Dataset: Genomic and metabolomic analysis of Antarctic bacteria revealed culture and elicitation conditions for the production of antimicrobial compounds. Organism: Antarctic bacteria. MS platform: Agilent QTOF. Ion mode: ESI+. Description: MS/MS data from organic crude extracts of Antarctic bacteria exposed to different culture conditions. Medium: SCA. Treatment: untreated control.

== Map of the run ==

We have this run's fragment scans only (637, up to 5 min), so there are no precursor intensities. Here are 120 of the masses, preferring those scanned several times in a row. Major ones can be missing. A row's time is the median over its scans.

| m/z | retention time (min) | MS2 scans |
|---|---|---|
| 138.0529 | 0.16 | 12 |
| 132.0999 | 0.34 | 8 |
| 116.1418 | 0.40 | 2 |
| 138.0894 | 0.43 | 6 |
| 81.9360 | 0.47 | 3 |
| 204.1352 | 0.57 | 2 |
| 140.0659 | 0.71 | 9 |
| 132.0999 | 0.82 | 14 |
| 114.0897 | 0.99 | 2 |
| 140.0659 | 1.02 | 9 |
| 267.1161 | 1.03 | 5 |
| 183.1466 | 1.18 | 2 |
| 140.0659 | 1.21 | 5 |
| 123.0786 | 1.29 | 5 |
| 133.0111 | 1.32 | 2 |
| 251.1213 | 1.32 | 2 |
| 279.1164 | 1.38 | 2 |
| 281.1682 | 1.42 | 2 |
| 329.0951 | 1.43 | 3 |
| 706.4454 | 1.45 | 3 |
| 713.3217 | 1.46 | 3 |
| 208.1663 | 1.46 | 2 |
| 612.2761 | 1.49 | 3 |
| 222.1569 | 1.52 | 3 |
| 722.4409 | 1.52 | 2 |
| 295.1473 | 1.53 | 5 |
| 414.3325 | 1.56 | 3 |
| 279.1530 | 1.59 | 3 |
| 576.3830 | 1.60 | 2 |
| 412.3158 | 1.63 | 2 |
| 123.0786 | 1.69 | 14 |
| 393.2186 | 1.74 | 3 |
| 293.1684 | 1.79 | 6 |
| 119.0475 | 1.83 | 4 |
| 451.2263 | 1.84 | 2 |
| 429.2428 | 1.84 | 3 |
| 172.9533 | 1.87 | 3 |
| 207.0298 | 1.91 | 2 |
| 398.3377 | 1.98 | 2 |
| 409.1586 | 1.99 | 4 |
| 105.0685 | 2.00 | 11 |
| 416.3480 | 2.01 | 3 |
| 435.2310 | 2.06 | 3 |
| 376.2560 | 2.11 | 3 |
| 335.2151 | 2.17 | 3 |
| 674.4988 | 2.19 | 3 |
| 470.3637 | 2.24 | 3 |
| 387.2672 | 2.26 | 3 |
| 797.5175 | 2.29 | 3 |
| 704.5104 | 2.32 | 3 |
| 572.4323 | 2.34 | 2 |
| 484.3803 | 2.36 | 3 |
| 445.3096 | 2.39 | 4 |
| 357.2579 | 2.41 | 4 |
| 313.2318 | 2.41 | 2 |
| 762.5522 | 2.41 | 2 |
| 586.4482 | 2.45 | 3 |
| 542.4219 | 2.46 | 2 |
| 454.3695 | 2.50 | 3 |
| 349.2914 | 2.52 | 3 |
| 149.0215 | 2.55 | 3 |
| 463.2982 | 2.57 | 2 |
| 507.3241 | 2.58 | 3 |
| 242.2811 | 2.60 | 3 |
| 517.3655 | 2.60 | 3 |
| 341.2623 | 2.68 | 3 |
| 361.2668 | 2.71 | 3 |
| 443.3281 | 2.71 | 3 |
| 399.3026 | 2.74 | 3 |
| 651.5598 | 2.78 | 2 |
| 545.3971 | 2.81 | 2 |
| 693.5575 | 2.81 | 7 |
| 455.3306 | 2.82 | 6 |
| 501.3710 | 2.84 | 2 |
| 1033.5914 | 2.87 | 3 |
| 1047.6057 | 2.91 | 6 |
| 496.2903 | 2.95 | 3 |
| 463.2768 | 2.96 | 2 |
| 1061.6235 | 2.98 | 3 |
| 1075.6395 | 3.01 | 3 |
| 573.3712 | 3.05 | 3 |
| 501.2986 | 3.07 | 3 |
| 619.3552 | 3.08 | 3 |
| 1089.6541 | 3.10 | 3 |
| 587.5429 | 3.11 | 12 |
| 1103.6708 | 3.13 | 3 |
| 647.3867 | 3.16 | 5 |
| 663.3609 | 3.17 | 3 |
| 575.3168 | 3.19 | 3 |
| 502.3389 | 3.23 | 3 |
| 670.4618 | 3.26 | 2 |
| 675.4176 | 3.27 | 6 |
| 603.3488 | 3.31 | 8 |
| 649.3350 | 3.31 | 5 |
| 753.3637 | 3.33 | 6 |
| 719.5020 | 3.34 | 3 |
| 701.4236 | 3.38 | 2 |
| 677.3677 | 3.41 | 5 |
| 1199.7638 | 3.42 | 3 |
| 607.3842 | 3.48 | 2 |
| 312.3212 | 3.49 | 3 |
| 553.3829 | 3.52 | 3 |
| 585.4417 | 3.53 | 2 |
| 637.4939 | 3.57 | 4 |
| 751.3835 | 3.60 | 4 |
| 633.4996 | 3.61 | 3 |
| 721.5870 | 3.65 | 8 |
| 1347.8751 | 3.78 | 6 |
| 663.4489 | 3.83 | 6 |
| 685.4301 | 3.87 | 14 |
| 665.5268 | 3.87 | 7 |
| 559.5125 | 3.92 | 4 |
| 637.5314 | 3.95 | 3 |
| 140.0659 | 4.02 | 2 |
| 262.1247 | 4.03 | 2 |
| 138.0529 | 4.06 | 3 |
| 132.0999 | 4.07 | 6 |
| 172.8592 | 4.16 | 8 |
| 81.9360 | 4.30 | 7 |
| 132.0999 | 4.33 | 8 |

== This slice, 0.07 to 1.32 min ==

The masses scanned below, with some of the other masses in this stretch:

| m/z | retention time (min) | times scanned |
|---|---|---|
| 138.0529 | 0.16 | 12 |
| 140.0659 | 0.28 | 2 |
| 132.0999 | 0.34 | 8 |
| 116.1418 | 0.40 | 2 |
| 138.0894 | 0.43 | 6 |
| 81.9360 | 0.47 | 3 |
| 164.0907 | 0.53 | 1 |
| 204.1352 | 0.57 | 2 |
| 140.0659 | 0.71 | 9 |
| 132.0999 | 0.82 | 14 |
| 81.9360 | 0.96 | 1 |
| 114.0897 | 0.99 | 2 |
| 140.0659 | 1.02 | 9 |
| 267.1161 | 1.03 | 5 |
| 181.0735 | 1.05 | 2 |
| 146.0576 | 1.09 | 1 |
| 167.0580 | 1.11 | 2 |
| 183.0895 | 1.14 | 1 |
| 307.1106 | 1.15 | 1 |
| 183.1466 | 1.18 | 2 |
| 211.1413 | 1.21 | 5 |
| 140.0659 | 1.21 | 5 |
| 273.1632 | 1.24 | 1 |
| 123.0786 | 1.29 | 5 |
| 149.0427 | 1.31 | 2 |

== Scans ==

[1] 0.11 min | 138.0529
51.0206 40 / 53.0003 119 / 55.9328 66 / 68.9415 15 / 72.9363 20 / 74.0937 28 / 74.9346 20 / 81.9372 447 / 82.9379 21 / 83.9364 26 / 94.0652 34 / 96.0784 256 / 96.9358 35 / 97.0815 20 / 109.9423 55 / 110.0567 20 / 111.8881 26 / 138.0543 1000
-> Ion formula C7H8NO2+; adduct and structure open. This scan alone may not settle the call.

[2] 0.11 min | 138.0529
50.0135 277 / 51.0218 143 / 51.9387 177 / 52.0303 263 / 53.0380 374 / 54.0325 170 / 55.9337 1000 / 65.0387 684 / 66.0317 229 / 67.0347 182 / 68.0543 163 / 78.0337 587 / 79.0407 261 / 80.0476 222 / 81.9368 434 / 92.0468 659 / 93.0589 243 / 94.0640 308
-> Precursor loses CO2 to 94.0640, CH2O2 to 92.0468. Fragment formulas: 94.0640 C6H8N+, 80.0476 C5H6N+, 78.0337 C5H4N+, 65.0387 C5H5+, 54.0325 C3H4N+, 53.0380 C4H5+. Ion formula C7H8NO2+; adduct and structure open. Likely class: Pyridines and derivatives.

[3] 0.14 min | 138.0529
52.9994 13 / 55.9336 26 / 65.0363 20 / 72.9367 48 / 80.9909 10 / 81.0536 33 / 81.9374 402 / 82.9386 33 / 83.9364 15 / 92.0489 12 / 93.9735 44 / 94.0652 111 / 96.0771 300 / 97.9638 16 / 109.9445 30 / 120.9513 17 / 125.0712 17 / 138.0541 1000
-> Ion formula C7H8NO2+; adduct and structure open. This scan alone may not settle the call.

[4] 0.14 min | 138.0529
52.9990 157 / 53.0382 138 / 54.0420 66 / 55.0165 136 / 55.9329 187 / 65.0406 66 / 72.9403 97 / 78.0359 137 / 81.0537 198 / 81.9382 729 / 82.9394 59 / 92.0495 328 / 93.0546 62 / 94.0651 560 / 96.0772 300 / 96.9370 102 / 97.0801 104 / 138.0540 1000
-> Ion formula C7H8NO2+; adduct and structure open.

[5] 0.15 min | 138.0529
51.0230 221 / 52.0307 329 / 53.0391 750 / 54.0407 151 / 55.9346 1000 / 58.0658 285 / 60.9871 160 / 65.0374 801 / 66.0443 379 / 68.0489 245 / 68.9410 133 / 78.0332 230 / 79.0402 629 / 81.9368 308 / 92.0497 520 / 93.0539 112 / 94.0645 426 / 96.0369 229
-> Precursor loses C2H4O2 to 78.0332. Assigned product ions: 65.0374 C5H5+, 53.0391 C4H5+. Ion formula C7H8NO2+; adduct and structure open. Likely class: Pyridines and derivatives.

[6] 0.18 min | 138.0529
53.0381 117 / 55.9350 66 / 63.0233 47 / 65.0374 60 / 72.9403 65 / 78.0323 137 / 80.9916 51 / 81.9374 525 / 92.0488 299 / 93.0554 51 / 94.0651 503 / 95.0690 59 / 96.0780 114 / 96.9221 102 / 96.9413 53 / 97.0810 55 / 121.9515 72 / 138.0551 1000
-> Precursor loses CH2O2 to 92.0488, C2H4O2 to 78.0323. Ion formula C7H8NO2+; adduct and structure open.

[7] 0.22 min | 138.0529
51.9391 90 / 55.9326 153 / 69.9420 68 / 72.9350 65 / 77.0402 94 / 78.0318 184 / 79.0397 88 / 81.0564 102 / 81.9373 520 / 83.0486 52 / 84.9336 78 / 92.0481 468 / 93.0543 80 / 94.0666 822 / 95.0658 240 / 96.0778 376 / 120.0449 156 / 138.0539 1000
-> Precursor loses CH2O2 to 92.0481, C2H4O2 to 78.0318. Best ion formula, uncertain: C7H8NO2+. This scan alone may not settle the call.

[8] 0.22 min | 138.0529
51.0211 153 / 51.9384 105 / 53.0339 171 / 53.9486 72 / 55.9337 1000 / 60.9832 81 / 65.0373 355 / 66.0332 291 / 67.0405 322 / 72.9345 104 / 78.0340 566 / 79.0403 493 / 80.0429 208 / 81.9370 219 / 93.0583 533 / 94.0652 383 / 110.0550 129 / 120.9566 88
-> Ion formula C7H8NO2+; adduct and structure open. Likely class: Pyridines and derivatives. This scan alone may not settle the call.

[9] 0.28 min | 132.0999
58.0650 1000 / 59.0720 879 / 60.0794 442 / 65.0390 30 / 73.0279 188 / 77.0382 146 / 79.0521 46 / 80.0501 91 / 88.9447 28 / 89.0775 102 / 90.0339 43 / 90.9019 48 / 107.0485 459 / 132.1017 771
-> Ion C6H14NO2+, likely [M+H]+ of C6H13NO2; structure open.
Possible structures for C6H13NO2 [M+H]+ (probability): Beta-alanine betaine, C[N+](C)(C)CCC(=O)[O-]: 56%; not listed: 44%

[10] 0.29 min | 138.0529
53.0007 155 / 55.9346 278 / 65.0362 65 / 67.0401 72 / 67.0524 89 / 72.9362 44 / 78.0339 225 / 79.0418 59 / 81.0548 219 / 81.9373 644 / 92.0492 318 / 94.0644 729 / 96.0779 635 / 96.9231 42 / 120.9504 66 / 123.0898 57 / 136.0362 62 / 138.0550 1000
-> Precursor loses CO2 to 94.0644. Best ion formula, uncertain: C7H8NO2+. This scan alone may not settle the call.

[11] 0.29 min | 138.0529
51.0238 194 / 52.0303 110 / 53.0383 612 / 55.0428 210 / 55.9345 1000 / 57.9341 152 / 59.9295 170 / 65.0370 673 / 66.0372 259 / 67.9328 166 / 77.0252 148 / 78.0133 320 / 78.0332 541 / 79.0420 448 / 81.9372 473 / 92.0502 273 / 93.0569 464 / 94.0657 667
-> Precursor loses C2H4O2 to 78.0332. Ion formula C7H8NO2+; adduct and structure open. Likely class: Pyridines and derivatives. This scan alone may not settle the call.

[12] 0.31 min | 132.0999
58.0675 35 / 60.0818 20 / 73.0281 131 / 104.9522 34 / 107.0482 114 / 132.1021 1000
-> Fragment formulas: 73.0281 C3H5O2+, 60.0818 C3H10N+. Ion C6H14NO2+, likely [M+H]+ of C6H13NO2; structure open.

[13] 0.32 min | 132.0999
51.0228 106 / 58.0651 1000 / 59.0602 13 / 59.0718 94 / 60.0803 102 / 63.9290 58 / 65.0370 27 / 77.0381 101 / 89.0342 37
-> Fragments: 60.0803 C3H10N+, 58.0651 C3H8N+, 51.0228 C4H3+. Ion C6H14NO2+, likely [M+H]+ of C6H13NO2; structure open.
Possible structures (probability): Alanine betaine, CC(C(=O)[O-])[N+](C)(C)C as [M+H]+: 29%; (2-methoxy-2-oxoethyl)-trimethylazanium, COC(=O)C[N+](C)(C)C as [M]+: 7%; Beta-alanine betaine, C[N+](C)(C)CCC(=O)[O-] as [M+H]+: 4%; (3-hydroxy-2-oxopropyl)-trimethylazanium, C[N+](C)(C)CC(=O)CO as [M]+: 4%; not listed: 56%

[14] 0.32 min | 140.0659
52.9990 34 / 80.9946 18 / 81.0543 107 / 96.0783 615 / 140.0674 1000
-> Best ion formula, uncertain: C5H11NNaO2+.
Possible structures for C5H11NO2 [M+Na]+ (probability): Isovaline, CCC(C)(N)C(=O)O: 14%; not listed: 86%

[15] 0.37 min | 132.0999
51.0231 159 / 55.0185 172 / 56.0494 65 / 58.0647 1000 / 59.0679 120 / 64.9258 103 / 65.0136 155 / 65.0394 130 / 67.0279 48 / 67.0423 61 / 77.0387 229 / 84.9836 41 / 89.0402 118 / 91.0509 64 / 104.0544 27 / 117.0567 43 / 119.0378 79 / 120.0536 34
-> By mass alone: 58.0647 C3H8N+, 56.0494 C3H6N+. No formula scored well. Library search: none.

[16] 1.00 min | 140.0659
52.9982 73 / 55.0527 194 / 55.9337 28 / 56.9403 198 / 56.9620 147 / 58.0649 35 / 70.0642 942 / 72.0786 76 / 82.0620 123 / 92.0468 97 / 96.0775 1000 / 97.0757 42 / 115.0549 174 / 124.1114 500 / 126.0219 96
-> Precursor loses CO2 to 96.0775. By mass alone: 70.0642 C4H8N+, 55.0527 C4H7+. No formula scored well. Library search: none.

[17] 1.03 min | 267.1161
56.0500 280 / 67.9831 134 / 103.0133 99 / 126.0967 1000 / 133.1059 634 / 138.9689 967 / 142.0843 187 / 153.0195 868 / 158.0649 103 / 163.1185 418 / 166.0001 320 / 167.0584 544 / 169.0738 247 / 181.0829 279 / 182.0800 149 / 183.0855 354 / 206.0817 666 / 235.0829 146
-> Precursor loses C2H8NO4P to 126.0967. By mass alone: 56.0500 C3H6N+. No formula scored well. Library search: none.

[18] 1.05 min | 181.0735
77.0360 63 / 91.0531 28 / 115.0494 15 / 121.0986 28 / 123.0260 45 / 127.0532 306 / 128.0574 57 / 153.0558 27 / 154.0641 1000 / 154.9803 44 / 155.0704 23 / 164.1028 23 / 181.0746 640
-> Ion C12H9N2+, likely [M+H]+ of C12H8N2; structure open.
Possible structures for C12H8N2 [M+H]+ (probability): 1,10-Phenanthroline, c1cnc2c(c1)ccc1cccnc12: 30%; not listed: 70%

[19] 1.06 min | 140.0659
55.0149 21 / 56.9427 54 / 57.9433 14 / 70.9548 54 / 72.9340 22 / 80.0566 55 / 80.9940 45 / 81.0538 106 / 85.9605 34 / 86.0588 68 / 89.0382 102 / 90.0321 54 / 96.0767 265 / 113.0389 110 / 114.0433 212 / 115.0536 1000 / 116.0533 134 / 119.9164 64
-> Precursor loses CO2 to 96.0767. By mass alone: 86.0588 C4H8NO+. No formula scored well. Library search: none.

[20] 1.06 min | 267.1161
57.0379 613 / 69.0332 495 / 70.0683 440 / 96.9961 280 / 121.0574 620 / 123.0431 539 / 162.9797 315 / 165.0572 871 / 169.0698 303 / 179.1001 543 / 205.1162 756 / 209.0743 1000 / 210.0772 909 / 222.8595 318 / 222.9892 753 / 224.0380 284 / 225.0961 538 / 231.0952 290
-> Precursor loses 2 H2O to 231.0952, C6H10O4 to 121.0574. No formula scored well. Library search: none.

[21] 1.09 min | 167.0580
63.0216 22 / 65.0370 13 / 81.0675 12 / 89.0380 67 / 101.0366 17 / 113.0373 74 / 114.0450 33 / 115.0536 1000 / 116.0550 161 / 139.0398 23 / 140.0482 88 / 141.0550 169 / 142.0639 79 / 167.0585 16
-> Best ion formula, uncertain: C11H7N2+. May be an in-source fragment.

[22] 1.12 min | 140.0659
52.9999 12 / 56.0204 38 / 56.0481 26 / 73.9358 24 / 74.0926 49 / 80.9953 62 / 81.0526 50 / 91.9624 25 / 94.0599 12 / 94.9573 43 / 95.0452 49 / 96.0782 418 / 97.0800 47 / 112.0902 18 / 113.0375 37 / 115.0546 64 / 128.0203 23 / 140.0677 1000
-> Precursor loses CH3NO to 95.0452. By mass alone: 56.0481 C3H6N+. No formula scored well. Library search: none.

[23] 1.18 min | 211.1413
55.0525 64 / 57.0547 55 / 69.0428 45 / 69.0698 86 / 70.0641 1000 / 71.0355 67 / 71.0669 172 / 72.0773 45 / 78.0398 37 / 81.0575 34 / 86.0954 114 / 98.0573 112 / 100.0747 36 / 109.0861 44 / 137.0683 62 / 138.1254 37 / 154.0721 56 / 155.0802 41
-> Best ion formula, uncertain: C11H19N2O2+. Likely class: Carboxylic acids and derivatives.
Possible structures (probability): Cyclo(proline-leucine), CC(C)CC1NC(=O)C2CCCN2C1=O as [M+H]+: 35%; Pro-ile, CCC(C)C(NC(=O)C1CCCN1)C(=O)O as [M+H-H2O]+: 4%; not listed: 61%

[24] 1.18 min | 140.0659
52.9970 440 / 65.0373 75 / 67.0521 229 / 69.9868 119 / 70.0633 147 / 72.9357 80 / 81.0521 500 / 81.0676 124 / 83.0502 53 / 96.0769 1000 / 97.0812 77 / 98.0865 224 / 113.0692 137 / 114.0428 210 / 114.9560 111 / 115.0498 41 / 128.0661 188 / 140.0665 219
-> Precursor loses CO2 to 96.0769. By mass alone: 70.0633 C4H8N+. No formula scored well. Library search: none.

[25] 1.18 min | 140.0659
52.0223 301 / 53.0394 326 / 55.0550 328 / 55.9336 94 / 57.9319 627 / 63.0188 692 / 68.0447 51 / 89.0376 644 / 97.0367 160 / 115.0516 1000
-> No formula scored well. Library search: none.

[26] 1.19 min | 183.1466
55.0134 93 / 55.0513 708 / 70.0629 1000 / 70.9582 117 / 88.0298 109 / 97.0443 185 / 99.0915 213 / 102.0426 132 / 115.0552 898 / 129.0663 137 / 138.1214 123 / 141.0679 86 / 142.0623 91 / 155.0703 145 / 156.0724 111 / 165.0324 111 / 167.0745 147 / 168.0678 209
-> Ion formula C10H19N2O+; adduct and structure open. This scan alone may not settle the call. Some main peaks are unassigned, so the spectrum may be mixed.

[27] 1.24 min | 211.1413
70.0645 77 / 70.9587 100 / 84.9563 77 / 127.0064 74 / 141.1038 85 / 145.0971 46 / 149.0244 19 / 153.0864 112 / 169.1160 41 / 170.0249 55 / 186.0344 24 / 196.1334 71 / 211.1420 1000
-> Ion formula C11H19N2O2+; adduct and structure open. This scan alone may not settle the call.

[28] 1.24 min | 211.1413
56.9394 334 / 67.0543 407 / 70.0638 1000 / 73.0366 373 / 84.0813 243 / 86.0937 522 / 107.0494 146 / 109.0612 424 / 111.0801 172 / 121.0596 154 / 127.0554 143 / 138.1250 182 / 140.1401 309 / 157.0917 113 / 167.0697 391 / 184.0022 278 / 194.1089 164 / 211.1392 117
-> Ion formula C11H19N2O2+; adduct and structure open. This scan alone may not settle the call. Some main peaks are unassigned, so the spectrum may be mixed.

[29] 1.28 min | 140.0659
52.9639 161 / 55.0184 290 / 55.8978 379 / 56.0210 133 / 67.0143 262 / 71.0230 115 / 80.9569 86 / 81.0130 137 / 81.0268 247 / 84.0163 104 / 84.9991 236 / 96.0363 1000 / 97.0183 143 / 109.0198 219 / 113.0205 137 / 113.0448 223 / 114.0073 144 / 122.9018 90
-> No formula scored well. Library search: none.

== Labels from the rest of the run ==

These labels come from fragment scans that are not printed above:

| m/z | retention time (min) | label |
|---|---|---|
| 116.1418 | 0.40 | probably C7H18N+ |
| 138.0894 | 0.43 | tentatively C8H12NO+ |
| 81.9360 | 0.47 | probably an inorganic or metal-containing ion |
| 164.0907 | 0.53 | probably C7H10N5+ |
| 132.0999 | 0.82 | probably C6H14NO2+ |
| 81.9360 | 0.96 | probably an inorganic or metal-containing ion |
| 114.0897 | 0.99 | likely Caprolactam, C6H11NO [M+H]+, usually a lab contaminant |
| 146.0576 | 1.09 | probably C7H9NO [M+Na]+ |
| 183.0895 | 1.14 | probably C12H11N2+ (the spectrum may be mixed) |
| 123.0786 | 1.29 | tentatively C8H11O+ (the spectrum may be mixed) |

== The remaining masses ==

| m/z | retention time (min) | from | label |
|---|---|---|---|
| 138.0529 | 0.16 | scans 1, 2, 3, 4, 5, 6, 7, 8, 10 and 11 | probably C7H8NO2+ |
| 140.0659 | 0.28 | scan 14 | tentatively C5H11NNaO2+ |
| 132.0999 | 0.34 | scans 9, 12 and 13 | probably C6H13NO2 [M+H]+ |
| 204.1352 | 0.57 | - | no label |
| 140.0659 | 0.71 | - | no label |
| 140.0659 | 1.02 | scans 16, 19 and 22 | no label |
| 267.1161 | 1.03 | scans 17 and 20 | no label |
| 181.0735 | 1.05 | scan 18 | probably C12H8N2 [M+H]+ |
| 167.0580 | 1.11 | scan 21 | tentatively C11H7N2+ |
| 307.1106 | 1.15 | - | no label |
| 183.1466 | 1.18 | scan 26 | probably C10H19N2O+ (the spectrum may be mixed) |
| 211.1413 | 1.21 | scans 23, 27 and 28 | tentatively C11H19N2O2+ |
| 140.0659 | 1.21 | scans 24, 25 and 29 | no label |
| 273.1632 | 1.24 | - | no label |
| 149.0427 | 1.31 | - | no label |